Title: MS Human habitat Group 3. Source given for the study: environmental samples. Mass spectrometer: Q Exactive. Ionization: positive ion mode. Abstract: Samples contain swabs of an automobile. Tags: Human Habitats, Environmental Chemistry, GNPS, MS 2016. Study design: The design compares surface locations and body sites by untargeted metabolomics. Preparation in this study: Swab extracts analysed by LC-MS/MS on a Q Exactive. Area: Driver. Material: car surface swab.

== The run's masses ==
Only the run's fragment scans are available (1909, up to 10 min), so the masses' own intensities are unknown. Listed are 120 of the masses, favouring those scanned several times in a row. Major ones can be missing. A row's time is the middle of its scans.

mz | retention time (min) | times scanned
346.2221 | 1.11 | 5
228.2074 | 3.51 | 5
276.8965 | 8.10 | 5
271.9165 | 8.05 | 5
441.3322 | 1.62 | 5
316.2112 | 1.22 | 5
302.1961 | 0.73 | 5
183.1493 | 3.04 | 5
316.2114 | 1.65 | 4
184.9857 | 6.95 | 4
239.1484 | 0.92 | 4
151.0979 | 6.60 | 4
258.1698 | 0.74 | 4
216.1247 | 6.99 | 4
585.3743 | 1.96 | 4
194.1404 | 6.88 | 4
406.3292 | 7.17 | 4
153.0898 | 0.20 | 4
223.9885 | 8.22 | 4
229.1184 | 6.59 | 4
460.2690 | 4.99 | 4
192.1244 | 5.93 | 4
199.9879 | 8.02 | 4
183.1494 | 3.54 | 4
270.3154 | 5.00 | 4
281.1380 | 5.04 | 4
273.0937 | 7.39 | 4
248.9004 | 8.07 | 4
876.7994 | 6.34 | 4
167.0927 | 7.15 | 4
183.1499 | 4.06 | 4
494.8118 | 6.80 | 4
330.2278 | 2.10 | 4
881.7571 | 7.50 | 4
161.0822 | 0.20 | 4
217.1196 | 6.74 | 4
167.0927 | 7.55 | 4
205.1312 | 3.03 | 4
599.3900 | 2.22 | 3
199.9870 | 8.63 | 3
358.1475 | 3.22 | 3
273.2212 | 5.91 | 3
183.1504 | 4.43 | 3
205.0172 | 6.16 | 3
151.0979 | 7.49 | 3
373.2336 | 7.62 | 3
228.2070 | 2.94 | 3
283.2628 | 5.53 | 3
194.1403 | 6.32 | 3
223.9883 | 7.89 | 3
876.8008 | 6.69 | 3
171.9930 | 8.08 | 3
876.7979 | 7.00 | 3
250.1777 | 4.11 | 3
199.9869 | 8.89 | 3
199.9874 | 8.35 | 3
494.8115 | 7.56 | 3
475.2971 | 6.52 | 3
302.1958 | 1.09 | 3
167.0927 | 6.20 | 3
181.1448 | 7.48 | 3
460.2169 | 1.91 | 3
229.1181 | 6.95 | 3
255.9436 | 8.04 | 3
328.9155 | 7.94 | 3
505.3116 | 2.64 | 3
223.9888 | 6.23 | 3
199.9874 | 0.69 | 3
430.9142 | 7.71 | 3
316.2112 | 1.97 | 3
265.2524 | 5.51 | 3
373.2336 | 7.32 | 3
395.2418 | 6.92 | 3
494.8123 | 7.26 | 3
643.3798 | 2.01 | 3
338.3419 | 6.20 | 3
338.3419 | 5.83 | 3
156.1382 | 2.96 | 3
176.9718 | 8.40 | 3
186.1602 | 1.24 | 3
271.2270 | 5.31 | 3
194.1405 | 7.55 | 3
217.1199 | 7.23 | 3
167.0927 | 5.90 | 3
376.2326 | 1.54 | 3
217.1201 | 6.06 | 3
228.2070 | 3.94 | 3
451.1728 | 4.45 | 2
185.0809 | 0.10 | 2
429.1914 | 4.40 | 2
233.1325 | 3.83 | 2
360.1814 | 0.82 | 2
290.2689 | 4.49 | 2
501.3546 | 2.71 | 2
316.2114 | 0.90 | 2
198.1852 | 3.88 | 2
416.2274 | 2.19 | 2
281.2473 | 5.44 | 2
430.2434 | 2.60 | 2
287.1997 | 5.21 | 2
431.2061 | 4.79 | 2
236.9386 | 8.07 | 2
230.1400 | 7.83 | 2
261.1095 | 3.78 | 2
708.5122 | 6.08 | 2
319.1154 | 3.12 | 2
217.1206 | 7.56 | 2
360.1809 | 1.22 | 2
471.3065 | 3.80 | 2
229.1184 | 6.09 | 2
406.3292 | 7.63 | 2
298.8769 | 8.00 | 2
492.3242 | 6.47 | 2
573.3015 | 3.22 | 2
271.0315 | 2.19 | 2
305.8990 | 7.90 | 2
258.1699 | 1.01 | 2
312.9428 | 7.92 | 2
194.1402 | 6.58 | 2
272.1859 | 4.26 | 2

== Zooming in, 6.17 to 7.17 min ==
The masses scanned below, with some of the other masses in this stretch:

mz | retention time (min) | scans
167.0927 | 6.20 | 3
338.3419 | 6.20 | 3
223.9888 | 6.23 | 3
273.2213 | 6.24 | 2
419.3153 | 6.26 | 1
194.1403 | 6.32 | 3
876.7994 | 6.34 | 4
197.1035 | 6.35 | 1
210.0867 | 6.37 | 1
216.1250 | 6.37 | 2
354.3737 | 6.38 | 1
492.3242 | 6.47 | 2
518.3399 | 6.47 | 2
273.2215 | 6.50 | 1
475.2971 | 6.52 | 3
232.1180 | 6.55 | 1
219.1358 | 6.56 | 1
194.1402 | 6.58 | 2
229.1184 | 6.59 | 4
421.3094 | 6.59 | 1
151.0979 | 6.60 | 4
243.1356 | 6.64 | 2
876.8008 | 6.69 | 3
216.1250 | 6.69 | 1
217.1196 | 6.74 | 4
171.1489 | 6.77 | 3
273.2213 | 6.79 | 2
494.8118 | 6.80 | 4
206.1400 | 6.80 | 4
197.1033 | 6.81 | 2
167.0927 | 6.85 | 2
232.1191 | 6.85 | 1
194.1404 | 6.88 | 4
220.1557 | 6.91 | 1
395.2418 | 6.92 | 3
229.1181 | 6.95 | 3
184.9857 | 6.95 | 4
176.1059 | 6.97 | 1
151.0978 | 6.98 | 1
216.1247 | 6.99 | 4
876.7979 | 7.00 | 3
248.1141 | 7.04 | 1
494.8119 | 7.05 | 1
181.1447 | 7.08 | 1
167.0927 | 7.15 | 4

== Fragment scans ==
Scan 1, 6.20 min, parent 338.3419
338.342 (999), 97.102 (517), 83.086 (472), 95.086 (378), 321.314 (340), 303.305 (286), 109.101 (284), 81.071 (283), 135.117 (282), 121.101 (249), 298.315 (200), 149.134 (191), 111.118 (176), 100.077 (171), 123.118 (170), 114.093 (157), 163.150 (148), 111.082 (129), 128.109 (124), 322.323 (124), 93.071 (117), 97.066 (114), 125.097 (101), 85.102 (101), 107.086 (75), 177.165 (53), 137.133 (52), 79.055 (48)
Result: Ion formula C22H44NO+; adduct and structure open. Likely class: Fatty Acyls.
Peak formulas, by exact mass: 79.055: C6H7+ | 81.071: C6H9+ | 83.086: C6H11+ | 85.102: C6H13+ | 95.086: C7H11+ | 97.066: C6H9O+ | 97.102: C7H13+ | 107.086: C8H11+ | 109.101: C8H13+ | 121.101: C9H13+ | 125.097: C8H13O+ | 135.117: C10H15+ | 137.133: C10H17+ | 177.165: C13H21+ | 303.305: C22H39+ | 338.342: C22H44NO+ (precursor)

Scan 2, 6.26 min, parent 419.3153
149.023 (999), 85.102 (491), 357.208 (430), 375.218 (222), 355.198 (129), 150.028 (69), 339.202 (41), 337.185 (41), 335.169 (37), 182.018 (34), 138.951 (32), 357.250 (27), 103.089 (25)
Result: Tentatively Diisononyl phthalate, CC(C)CCCCCCOC(=O)c1ccccc1C(=O)OCCCCCCC(C)C or a related isomer (C26H42O4, [M+H]+). Likely class: Benzene and substituted derivatives.
Peak formulas, by exact mass: 85.102: C6H13+ | 149.023: C8H5O3+

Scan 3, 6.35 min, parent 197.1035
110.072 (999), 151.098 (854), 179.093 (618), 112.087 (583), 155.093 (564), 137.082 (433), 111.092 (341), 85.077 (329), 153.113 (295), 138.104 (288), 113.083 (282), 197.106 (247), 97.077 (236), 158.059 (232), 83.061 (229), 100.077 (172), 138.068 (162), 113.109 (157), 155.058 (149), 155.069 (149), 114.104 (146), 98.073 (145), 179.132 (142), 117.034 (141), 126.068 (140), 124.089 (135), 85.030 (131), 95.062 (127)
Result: Likely formula C8H12N4O2 ([M+H]+, ion C8H13N4O2+).
Peak formulas, by exact mass: 83.061: C4H7N2+ | 85.077: C4H9N2+ | 97.077: C5H9N2+ | 110.072: C5H8N3+ | 111.092: C6H11N2+ | 112.087: C5H10N3+ | 113.083: C4H9N4+ | 137.082: C6H9N4+ | 151.098: C7H11N4+ | 153.113: C7H13N4+ | 155.069: C6H9N3O2+• | 155.093: C6H11N4O+ | 179.093: C8H11N4O+ | 197.106: C8H13N4O2+ (precursor)
Ranked candidates for C8H12N4O2 [M+H]+: 0.09 2-acetamido-3-(1H-imidazol-5-yl)propanamide, CC(=O)NC(Cc1cnc[nH]1)C(N)=O | 0.06 N-acetyl-2-amino-3-(1H-imidazol-5-yl)propanamide, CC(=O)NC(=O)C(N)Cc1cnc[nH]1 | 0.03 CC(=N)NC(Cc1cnc[nH]1)C(=O)O (in silico) | 0.82 other

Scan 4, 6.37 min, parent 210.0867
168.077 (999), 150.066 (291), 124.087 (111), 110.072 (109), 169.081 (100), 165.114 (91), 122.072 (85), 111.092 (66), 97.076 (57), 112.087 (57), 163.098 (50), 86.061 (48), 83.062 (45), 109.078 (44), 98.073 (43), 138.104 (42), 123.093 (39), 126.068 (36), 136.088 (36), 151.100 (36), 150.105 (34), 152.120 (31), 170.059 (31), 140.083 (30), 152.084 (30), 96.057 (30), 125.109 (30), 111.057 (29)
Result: Ion formula probably C9H12N3O3+.
Peak formulas, by exact mass: 86.061: C4H8NO+ | 97.076: C5H9N2+ | 110.072: C5H8N3+ | 111.092: C6H11N2+ | 112.087: C5H10N3+ | 122.072: C6H8N3+ | 124.087: C6H10N3+ | 150.066: C7H8N3O+ | 168.077: C7H10N3O2+

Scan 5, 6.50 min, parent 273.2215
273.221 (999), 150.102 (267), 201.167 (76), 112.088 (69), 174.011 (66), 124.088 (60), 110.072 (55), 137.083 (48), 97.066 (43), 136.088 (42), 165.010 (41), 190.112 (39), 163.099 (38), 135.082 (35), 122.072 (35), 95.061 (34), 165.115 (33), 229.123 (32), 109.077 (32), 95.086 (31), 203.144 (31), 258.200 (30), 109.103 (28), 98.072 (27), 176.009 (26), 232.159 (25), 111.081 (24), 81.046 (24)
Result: Low-mass fragments fit 111.081 C7H11O+, 95.086 C7H11+.

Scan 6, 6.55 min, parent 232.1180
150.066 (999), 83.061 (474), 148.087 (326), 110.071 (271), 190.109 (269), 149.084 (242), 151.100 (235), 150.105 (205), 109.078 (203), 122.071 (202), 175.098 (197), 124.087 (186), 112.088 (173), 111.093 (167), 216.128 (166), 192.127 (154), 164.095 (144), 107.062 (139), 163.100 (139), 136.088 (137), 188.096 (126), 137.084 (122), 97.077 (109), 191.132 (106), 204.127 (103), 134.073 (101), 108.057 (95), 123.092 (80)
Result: Low-mass fragments fit 148.087 C8H10N3+, 124.087 C6H10N3+, 123.092 C7H11N2+, 122.071 C6H8N3+, 110.071 C5H8N3+, 83.061 C4H7N2+.

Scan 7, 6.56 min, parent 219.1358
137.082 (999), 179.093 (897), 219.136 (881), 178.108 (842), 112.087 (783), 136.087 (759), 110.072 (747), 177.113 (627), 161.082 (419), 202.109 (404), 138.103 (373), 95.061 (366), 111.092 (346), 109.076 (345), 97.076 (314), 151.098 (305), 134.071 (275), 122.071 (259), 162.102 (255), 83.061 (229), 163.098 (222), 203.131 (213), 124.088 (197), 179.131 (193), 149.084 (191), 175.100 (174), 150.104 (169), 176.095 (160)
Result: Ion formula C10H15N6+; adduct and structure open.
Peak formulas, by exact mass: 83.061: C4H7N2+ | 95.061: C5H7N2+ | 97.076: C5H9N2+ | 109.076: C6H9N2+ | 110.072: C5H8N3+ | 111.092: C6H11N2+ | 112.087: C5H10N3+ | 122.071: C6H8N3+ | 134.071: C7H8N3+ | 136.087: C7H10N3+ | 137.082: C6H9N4+ | 138.103: C7H12N3+ | 151.098: C7H11N4+ | 161.082: C8H9N4+ | 162.102: C9H12N3+ | 163.098: C8H11N4+ | 178.108: C8H12N5+ | 202.109: C10H12N5+ | 219.136: C10H15N6+ (precursor)

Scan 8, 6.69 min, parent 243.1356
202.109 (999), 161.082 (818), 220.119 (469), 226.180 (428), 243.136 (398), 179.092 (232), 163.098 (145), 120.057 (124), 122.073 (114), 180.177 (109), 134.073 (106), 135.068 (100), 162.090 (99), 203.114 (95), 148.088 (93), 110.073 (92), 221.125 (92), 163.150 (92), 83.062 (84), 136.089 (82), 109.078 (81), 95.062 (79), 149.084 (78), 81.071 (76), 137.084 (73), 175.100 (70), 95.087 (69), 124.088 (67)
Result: Ion formula C12H15N6+; adduct and structure open. Another ion of the same compound would help confirm this.
Peak formulas, by exact mass: 81.071: C6H9+ | 83.062: C4H7N2+ | 95.087: C7H11+ | 124.088: C6H10N3+ | 148.088: C8H10N3+ | 161.082: C8H9N4+ | 163.098: C8H11N4+ | 202.109: C10H12N5+ | 243.136: C12H15N6+ (precursor)

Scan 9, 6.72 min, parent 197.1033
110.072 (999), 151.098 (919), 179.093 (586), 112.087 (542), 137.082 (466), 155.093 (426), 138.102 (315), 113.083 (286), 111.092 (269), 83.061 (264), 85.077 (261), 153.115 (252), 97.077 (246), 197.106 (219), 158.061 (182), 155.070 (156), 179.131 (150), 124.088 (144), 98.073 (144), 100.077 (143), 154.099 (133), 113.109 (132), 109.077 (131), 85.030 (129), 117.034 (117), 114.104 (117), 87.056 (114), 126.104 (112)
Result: Likely formula C8H12N4O2 ([M+H]+, ion C8H13N4O2+).
Peak formulas, by exact mass: 83.061: C4H7N2+ | 85.077: C4H9N2+ | 87.056: C3H7N2O+ | 97.077: C5H9N2+ | 110.072: C5H8N3+ | 111.092: C6H11N2+ | 112.087: C5H10N3+ | 113.083: C4H9N4+ | 124.088: C6H10N3+ | 137.082: C6H9N4+ | 138.102: C7H12N3+ | 151.098: C7H11N4+ | 155.070: C6H9N3O2+• | 155.093: C6H11N4O+ | 179.093: C8H11N4O+ | 197.106: C8H13N4O2+ (precursor)
Ranked candidates for C8H12N4O2 [M+H]+: 0.09 2-acetamido-3-(1H-imidazol-5-yl)propanamide, CC(=O)NC(Cc1cnc[nH]1)C(N)=O | 0.06 N-acetyl-2-amino-3-(1H-imidazol-5-yl)propanamide, CC(=O)NC(=O)C(N)Cc1cnc[nH]1 | 0.03 CC(=N)NC(Cc1cnc[nH]1)C(=O)O (in silico) | 0.82 other

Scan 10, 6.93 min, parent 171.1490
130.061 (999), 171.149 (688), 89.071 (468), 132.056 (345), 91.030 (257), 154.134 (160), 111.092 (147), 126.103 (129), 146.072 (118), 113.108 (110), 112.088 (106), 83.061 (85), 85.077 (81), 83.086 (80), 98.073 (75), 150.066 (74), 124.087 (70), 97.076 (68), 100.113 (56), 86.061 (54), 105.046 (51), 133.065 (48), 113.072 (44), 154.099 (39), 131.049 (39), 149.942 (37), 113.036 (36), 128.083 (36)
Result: Low-mass fragments fit 126.103 C6H12N3+, 113.108 C6H13N2+, 111.092 C6H11N2+, 97.076 C5H9N2+, 89.071 C3H9N2O+, 85.077 C4H9N2+, 83.086 C6H11+, 83.061 C4H7N2+.

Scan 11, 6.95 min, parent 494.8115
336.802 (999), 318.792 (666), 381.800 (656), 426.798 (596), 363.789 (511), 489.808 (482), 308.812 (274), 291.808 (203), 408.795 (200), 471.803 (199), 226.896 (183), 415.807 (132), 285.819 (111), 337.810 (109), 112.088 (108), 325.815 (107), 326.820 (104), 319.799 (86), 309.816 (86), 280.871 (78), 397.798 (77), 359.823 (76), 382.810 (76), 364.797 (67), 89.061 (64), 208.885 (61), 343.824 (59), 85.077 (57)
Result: Likely inorganic or metal-containing ion.

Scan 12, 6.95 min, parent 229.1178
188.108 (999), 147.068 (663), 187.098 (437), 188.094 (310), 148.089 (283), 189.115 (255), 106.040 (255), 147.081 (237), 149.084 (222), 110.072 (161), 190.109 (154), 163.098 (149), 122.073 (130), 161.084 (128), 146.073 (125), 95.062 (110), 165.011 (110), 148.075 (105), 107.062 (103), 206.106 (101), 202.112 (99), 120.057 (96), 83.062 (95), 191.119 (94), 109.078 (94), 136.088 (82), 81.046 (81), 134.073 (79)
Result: Low-mass fragments fit 163.098 C8H11N4+, 110.072 C5H8N3+, 106.040 C5H4N3+.

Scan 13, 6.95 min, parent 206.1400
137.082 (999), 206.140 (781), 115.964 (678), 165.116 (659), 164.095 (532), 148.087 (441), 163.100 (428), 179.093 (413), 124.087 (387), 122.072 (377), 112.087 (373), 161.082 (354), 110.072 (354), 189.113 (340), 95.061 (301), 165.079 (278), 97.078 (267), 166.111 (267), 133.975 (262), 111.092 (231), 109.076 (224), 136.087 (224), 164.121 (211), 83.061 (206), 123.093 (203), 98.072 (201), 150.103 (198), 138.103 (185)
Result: Ion formula probably C10H16N5+.

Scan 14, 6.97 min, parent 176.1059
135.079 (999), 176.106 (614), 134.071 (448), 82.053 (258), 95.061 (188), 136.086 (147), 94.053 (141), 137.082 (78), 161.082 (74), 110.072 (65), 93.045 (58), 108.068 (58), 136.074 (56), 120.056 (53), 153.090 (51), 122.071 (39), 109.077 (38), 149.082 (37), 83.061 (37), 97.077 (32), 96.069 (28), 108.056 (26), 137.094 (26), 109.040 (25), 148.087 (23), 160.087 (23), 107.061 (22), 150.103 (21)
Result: Low-mass fragments fit 134.071 C7H8N3+, 120.056 C6H6N3+, 110.072 C5H8N3+.

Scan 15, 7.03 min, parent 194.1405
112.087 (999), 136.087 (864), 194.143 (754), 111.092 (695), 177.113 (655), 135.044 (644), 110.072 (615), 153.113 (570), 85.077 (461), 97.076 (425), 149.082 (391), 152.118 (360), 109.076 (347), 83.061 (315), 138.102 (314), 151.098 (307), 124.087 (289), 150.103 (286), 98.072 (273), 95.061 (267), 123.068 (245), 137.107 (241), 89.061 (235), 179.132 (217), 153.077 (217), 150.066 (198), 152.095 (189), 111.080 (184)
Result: Formula candidates: C9H16N5+ 0.84. If C9H16N5+: fragment formulas: 153.113 C7H13N4+, 152.118 C8H14N3+, 151.098 C7H11N4+, 150.103 C8H12N3+, 149.082 C7H9N4+, 138.102 C7H12N3+, 137.107 C8H13N2+, 136.087 C7H10N3+, 124.087 C6H10N3+, 112.087 C5H10N3+, 111.092 C6H11N2+, 110.072 C5H8N3+, 109.076 C6H9N2+, 98.072 C4H8N3+, 97.076 C5H9N2+, 95.061 C5H7N2+, 85.077 C4H9N2+, 83.061 C4H7N2+. Losses from the precursor: NH3 to 177.113, C3H6 to 152.095, C2H7N to 149.082.

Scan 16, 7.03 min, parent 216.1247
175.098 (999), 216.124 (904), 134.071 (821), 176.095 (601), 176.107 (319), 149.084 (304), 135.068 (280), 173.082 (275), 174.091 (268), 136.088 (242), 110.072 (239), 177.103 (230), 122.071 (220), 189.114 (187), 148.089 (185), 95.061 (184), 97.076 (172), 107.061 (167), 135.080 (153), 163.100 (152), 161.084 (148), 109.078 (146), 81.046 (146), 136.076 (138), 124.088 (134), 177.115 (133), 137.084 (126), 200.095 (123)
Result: Ion formula probably C11H14N5+. This spectrum alone may not be enough to confirm it.

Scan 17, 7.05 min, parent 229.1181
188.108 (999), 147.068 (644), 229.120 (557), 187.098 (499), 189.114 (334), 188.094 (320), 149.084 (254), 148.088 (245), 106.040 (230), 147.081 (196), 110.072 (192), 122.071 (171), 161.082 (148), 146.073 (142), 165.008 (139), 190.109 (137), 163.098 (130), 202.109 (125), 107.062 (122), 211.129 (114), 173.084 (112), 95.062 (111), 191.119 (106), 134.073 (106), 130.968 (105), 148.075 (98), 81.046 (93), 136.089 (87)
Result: Low-mass fragments fit 163.098 C8H11N4+, 122.071 C6H8N3+, 110.072 C5H8N3+, 106.040 C5H4N3+.

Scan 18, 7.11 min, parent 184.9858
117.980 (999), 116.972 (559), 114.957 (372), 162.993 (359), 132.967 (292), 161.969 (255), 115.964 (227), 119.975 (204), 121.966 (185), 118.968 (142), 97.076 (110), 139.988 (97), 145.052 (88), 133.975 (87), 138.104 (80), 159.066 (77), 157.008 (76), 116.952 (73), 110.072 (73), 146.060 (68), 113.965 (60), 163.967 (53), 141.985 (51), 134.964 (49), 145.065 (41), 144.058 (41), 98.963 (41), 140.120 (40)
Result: Likely inorganic or metal-containing ion.

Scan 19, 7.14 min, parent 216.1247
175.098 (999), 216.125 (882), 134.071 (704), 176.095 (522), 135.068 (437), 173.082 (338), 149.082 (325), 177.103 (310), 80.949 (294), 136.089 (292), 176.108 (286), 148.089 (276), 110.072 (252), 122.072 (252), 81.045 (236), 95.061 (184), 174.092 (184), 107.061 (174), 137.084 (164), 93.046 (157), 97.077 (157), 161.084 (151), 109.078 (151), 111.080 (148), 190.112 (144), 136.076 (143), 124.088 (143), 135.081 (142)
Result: Ion formula probably C11H14N5+. This spectrum alone may not be enough to confirm it.

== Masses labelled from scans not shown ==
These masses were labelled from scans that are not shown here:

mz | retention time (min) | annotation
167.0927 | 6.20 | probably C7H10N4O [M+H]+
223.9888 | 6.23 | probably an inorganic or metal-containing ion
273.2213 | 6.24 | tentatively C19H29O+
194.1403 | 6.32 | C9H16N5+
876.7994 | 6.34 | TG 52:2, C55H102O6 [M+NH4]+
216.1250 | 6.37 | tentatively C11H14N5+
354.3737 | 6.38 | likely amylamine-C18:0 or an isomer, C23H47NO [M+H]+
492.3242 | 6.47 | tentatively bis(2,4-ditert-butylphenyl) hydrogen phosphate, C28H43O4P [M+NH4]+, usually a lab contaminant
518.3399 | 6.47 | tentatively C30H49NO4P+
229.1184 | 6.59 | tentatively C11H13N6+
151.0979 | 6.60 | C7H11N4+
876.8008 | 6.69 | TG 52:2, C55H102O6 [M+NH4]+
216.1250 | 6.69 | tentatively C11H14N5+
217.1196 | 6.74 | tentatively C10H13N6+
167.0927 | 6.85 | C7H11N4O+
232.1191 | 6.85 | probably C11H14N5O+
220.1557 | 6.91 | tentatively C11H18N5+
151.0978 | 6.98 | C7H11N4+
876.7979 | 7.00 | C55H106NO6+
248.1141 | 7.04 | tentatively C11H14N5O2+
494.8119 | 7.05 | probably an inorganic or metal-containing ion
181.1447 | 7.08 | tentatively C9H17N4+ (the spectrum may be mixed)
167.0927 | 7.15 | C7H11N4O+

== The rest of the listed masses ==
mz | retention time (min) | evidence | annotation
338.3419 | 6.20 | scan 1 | C22H44NO+
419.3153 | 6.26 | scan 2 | tentatively Diisononyl phthalate or an isomer, C26H42O4 [M+H]+, usually a lab contaminant
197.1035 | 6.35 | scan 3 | probably C8H12N4O2 [M+H]+
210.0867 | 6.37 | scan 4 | tentatively C9H12N3O3+
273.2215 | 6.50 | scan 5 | unknown
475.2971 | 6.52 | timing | probably [M+H]+ of the molecule that gives 492.3242 (C28H43O4P), usually a lab contaminant
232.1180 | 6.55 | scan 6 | unknown
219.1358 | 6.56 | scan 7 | C10H15N6+
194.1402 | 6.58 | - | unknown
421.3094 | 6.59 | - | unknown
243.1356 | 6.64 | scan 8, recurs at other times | probably C12H15N6+ (perhaps background, or a peak's tail)
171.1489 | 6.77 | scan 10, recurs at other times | unknown (perhaps background, or a peak's tail)
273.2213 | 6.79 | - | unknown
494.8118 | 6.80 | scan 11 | probably an inorganic or metal-containing ion
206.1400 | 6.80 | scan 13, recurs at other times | tentatively C10H16N5+ (perhaps background, or a peak's tail)
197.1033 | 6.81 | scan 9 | probably C8H12N4O2 [M+H]+
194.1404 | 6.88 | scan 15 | unknown
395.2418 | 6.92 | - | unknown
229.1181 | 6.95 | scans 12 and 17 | unknown
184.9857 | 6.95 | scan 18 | probably an inorganic or metal-containing ion
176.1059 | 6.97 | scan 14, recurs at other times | unknown (perhaps background, or a peak's tail)
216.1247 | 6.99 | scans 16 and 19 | tentatively C11H14N5+

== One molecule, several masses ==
- At 6.47 min, 2 masses probably come from one molecule, tentatively bis(2,4-ditert-butylphenyl) hydrogen phosphate (C28H43O4P), usually a lab contaminant: 492.3242 [M+NH4]+ and 475.2971 [M+H]+.